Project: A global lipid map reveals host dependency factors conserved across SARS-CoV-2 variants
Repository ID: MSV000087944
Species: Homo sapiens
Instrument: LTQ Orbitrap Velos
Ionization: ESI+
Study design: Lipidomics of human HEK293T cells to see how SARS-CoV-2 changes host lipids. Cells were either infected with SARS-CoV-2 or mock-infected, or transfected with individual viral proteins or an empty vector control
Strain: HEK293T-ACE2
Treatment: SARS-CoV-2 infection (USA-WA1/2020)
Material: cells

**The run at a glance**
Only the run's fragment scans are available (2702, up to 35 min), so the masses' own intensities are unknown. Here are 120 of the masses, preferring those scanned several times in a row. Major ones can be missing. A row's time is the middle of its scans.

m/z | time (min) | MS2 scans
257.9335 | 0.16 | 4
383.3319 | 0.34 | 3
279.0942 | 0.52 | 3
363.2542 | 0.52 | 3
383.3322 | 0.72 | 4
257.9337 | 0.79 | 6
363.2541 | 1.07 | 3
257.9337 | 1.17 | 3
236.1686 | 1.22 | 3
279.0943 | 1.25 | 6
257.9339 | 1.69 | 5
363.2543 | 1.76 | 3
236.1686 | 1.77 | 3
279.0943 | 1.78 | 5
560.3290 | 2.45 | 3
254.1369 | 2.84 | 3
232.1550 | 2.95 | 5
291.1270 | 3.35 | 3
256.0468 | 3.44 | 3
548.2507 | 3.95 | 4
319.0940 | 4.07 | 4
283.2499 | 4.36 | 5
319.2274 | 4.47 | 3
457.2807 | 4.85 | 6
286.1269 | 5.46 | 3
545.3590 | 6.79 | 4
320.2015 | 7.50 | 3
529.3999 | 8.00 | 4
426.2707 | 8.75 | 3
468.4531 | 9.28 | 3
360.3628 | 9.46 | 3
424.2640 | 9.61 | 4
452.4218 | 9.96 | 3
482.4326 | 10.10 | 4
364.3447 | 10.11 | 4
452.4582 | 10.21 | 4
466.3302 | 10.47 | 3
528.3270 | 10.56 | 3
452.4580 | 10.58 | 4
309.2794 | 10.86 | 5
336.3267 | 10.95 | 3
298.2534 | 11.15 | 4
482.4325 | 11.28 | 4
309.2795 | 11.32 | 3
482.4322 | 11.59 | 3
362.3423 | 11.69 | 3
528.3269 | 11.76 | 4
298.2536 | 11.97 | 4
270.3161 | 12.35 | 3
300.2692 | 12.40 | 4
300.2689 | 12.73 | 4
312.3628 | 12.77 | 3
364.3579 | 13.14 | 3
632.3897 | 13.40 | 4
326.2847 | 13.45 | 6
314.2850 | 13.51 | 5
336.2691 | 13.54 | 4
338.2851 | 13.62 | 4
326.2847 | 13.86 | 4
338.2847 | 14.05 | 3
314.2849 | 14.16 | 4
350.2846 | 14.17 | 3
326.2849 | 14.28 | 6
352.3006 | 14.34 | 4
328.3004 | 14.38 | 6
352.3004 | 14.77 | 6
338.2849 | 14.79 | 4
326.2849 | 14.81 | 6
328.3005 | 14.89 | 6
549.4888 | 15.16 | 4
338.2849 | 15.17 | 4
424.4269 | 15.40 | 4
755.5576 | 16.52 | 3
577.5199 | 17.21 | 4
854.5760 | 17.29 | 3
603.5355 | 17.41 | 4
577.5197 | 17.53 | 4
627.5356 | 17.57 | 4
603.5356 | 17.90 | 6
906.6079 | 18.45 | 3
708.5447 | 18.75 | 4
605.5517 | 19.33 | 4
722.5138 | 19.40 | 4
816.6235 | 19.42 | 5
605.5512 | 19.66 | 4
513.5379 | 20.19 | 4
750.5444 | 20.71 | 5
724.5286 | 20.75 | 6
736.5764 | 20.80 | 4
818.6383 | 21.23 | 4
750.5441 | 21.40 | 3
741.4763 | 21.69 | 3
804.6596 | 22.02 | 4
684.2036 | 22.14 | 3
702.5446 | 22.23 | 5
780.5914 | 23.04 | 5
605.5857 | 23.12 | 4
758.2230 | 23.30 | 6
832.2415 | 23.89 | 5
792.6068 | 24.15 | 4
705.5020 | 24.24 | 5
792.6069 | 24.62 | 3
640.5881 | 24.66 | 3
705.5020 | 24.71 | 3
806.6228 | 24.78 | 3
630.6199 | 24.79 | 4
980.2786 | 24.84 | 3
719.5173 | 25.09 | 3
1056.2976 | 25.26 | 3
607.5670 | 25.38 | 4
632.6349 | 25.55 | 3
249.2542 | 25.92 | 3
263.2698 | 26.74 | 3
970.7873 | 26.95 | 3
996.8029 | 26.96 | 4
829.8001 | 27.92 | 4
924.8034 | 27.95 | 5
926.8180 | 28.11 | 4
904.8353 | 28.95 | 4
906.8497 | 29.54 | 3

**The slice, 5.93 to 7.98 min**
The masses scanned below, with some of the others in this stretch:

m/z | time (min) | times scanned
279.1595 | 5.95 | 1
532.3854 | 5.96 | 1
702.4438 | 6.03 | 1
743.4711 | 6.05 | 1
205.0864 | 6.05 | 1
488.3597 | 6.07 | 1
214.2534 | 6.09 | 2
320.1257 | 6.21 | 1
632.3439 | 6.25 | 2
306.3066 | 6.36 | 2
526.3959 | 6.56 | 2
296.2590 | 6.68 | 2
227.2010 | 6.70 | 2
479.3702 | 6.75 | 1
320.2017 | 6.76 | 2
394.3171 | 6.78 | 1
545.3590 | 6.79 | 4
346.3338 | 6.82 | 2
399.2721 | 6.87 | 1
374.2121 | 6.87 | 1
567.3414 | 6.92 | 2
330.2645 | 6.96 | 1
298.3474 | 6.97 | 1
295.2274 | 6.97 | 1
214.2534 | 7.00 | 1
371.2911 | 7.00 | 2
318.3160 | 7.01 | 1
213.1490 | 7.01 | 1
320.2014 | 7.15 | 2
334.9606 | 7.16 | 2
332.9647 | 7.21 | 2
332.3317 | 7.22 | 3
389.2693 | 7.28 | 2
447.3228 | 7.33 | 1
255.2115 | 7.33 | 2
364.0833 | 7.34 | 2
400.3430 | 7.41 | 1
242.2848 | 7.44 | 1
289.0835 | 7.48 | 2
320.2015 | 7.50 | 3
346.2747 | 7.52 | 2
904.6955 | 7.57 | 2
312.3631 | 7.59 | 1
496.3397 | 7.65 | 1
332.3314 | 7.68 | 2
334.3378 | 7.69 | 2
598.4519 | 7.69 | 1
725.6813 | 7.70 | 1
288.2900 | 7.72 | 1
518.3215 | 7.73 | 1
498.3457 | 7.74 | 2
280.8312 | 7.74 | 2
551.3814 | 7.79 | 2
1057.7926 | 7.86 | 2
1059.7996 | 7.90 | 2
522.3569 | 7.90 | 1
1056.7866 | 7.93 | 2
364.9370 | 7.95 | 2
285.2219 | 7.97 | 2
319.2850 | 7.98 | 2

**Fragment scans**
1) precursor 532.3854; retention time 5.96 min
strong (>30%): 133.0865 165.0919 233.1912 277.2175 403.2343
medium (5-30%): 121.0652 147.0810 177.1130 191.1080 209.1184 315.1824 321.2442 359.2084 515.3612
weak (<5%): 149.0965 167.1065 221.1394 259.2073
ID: The ion is C28H54NO8+. Confidence 1.00.

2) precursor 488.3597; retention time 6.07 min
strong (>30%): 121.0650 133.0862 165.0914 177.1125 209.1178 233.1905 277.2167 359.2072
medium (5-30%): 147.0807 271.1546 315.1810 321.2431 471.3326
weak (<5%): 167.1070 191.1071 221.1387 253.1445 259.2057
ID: Precursor loses NH3 to 471.3326. Fragment formulas: 359.2072 C18H31O7+, 165.0914 C10H13O2+. Likely CC(C)(C)CC(C)(C)c1ccc(OCCOCCOCCOCCOCCOCCO)cc1 (C26H46O7, [M+NH4]+). Confidence 0.73. Class: Benzene and substituted derivatives.
Ranked candidates for C26H46O7 [M+NH4]+:
  CC(C)(C)CC(C)(C)c1ccc(OCCOCCOCCOCCOCCOCCO)cc1 73%
  something else 27%

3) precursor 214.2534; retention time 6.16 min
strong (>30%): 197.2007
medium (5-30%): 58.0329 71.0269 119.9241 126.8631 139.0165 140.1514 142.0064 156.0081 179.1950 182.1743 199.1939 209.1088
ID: Best ion formula, uncertain: C14H32N+. Much of the strong signal is not assigned to this ion.

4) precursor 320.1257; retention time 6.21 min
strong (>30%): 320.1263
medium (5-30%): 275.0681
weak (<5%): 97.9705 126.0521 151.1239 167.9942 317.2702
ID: Precursor loses C2H7N to 275.0681. Small ions: 151.1239 C9H15N2+. Tentative formulas, best first: C16H22N3S2+, score 0.55.

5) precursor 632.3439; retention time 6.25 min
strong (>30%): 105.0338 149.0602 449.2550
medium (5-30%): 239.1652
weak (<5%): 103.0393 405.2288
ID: Fragments: 449.2550 C25H37O7+, 239.1652 C14H23O3+, 149.0602 C9H9O2+, 105.0338 C7H5O+. Likely formula C34H46O10 ([M+NH4]+, ion C34H50NO10+). Confidence 0.95. Class: Benzene and substituted derivatives.
Ranked candidates for C34H46O10 [M+NH4]+:
  O=C(CCCCCCCCCCC(=O)OCCOCCOC(=O)c1ccccc1)OCCOCCOC(=O)c1ccccc1 (in silico) 21%
  something else 79%

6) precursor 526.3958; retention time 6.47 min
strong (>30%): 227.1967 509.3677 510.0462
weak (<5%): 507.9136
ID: Best ion formula, uncertain: C26H56NO9+.

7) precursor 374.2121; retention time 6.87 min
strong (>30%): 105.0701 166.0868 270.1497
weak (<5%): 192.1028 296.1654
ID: The ion is C25H28NO2+. Confidence 0.98.

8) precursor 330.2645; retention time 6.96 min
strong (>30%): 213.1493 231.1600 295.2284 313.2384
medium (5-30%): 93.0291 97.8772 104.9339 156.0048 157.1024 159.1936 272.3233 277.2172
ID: The ion is C18H36NO4+. Confidence 1.00.

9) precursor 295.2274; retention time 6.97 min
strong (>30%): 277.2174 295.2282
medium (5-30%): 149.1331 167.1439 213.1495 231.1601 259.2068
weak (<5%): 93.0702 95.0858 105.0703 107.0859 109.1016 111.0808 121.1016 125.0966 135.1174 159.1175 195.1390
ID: Fragment formulas: 277.2174 C18H29O2+, 259.2068 C18H27O+, 149.1331 C11H17+. The ion is C18H31O3+. Confidence 1.00.

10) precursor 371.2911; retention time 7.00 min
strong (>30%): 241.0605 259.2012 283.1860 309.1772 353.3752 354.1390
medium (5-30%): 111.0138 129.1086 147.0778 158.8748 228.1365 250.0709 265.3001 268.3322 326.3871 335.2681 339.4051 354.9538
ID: The ion is C20H39N2O4+. This ion alone may not settle the call. Much of the strong signal is not assigned to this ion.

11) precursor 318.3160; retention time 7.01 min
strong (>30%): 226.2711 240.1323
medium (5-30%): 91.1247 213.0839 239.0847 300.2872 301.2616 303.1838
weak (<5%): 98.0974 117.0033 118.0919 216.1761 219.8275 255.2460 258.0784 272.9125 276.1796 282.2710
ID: Best ion formula, uncertain: C22H40N+. Much of the strong signal is not assigned to this ion.

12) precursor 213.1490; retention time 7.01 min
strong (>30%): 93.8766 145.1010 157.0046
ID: The ion is C12H21O3+. This scan alone may not settle the call.

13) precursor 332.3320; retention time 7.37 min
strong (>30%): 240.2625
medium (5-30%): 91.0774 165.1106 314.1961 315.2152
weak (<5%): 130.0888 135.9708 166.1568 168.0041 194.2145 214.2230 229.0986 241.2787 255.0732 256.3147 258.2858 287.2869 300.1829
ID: Best ion formula, uncertain: C23H42N+. This scan alone may not settle the call. Much of the strong signal is not assigned to this ion.

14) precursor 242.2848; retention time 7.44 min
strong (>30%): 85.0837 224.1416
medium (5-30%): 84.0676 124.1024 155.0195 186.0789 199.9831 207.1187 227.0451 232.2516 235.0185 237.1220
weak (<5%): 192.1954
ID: Best ion formula, uncertain: C16H36N+. Much of the strong signal is not assigned to this ion.

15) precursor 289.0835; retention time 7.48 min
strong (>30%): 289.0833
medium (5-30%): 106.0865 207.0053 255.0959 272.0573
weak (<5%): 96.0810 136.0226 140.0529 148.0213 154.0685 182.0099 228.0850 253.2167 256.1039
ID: Precursor loses NH3 to 272.0573, H2S to 255.0959. Peaks explained: 272.0573 C15H14NS2+, 255.0959 C15H15N2S+, 207.0053 C9H7N2S2+, 182.0099 C8H8NS2+, 154.0685 C8H12NS+, 96.0810 C6H10N+. Best ion formula, uncertain: C15H17N2S2+. Confidence 0.66.

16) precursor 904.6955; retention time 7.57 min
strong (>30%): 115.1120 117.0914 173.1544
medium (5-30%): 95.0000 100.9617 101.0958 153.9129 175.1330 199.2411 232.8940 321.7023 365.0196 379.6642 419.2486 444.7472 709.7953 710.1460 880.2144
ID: Best ion formula, uncertain: C46H98NO15+. Confidence 0.66.
Ranked candidates for C46H94O15 [M+NH4]+:
  CCCCOCC(C)OCC(C)OCC(C)OCC(C)OCC(C)OCC(C)OCC(C)OCC(C)OCC(C)OCC(C)OCC(C)OCC(C)OCC(C)OCC(C)O 43%
  CCCCOC(C)COC(C)COC(C)COC(C)COC(C)COC(C)COC(C)COC(C)COC(C)COC(C)COC(C)COC(C)COC(C)COC(C)CO 9%
  something else 48%

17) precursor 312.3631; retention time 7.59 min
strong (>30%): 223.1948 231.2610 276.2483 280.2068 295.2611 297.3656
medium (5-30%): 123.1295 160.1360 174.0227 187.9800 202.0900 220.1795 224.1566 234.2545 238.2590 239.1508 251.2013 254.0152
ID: Best ion formula, uncertain: C21H46N+. This scan alone may not settle the call. Much of the strong signal is not assigned to this ion.

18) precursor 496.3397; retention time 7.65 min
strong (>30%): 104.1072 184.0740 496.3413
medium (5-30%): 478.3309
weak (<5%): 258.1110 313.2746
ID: lysophosphatidylcholine; LPC 16:0; C24H50NO7P; [M+H]+.

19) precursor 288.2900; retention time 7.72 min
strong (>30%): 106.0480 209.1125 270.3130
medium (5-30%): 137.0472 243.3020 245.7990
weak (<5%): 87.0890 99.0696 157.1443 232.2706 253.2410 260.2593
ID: Best ion formula, uncertain: C17H38NO2+. This scan alone may not settle the call. Much of the strong signal is not assigned to this ion.

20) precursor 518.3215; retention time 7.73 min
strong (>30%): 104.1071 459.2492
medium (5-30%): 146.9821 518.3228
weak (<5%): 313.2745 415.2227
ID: Elutes with scan 18, and the two masses fit one molecule, C24H50NO7P, as [M+H]+ there and [M+Na]+ here. Precursor loses C3H9N to 459.2492. Probably LPC 16:0, C24H50NO7P, as [M+Na]+. Confidence 0.73.

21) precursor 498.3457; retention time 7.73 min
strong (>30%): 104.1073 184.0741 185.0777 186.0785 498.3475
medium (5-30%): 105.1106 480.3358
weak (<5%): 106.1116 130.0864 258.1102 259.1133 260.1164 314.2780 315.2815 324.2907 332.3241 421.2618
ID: Precursor loses H2O to 480.3358. Best ion formula, uncertain: C24H51NO7P+. What was isolated is the M+2 isotope of that ion. Confidence 0.63.

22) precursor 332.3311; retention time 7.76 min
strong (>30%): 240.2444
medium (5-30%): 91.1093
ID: Best ion formula, uncertain: C23H42N+. This scan alone may not settle the call. Much of the strong signal is not assigned to this ion.

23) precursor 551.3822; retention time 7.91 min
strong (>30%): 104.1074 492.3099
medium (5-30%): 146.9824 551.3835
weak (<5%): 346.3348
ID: Precursor loses C3H9N to 492.3099. Best ion formula, uncertain: C32H52N2NaO4+. This ion alone may not settle the call. Confidence 0.66.

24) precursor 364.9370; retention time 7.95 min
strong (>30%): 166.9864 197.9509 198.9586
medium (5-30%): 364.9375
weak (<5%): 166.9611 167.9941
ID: Likely inorganic or metal-containing ion. Confidence 0.80.

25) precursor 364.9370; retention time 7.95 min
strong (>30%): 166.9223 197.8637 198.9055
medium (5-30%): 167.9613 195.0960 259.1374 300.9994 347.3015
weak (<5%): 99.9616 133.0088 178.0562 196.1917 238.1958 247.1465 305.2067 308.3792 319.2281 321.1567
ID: Likely inorganic or metal-containing ion. This scan alone may not settle the call. Confidence 0.78.

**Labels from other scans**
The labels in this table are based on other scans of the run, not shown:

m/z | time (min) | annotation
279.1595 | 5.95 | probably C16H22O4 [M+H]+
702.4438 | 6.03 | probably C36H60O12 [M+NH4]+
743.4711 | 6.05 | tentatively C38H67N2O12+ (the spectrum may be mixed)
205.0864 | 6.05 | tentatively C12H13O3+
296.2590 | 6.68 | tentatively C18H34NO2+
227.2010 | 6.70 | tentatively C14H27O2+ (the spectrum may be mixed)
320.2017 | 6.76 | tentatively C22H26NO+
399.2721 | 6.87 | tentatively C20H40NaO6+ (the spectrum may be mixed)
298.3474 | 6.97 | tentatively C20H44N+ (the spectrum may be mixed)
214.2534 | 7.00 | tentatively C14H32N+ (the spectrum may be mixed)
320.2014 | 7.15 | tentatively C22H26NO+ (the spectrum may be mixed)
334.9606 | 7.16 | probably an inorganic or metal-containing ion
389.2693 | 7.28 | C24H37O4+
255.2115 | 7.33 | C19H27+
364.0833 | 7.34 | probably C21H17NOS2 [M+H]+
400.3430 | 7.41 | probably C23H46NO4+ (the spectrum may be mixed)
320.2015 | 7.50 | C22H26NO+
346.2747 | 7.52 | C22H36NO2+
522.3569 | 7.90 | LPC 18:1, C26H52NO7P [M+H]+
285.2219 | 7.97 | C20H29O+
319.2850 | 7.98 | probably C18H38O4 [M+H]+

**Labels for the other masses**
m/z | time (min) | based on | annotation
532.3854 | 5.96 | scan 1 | C28H54NO8+
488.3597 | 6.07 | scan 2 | likely CC(C)(C)CC(C)(C)c1ccc(OCCOCCOCCOCCOCCOCCO)cc1, C26H46O7 [M+NH4]+, usually a lab contaminant
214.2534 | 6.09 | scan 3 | tentatively C14H32N+ (the spectrum may be mixed)
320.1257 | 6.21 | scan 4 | unassigned
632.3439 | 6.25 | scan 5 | probably C34H46O10 [M+NH4]+
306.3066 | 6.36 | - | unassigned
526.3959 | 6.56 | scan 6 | tentatively C26H56NO9+
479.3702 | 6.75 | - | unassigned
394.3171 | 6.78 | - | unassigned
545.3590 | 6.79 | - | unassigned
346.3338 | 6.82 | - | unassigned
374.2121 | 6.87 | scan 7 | C25H28NO2+
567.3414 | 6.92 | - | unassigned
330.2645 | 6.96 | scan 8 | C18H36NO4+
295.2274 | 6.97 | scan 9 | C18H31O3+
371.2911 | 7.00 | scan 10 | probably C20H39N2O4+ (the spectrum may be mixed)
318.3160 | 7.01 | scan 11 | tentatively C22H40N+ (the spectrum may be mixed)
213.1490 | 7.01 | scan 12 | probably C12H21O3+
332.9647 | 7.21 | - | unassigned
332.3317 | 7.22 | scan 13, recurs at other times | tentatively C23H42N+ (the spectrum may be mixed) (perhaps background, or a peak's tail)
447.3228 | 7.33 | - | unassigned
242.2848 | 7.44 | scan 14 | tentatively C16H36N+ (the spectrum may be mixed)
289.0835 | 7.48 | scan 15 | tentatively C15H17N2S2+
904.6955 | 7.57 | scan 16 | tentatively C46H98NO15+
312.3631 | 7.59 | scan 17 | tentatively C21H46N+ (the spectrum may be mixed)
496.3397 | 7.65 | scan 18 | LPC 16:0, C24H50NO7P [M+H]+
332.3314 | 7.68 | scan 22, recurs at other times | tentatively C23H42N+ (the spectrum may be mixed) (perhaps background, or a peak's tail)
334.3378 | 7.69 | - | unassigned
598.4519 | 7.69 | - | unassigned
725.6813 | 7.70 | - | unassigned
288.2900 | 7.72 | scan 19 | tentatively C17H38NO2+ (the spectrum may be mixed)
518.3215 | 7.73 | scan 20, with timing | probably [M+Na]+ of the molecule that gives 496.3397 (LPC 16:0)
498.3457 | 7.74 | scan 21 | perhaps an isotope peak of C24H51NO7P+
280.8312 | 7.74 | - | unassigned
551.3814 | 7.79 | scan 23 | tentatively C32H52N2NaO4+
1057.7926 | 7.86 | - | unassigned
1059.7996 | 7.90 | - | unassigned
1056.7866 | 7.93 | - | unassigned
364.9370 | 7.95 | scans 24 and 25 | probably an inorganic or metal-containing ion

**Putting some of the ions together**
- At 7.65 min, 2 masses probably come from one molecule, LPC 16:0 (C24H50NO7P): 496.3397 [M+H]+ and 518.3215 [M+Na]+.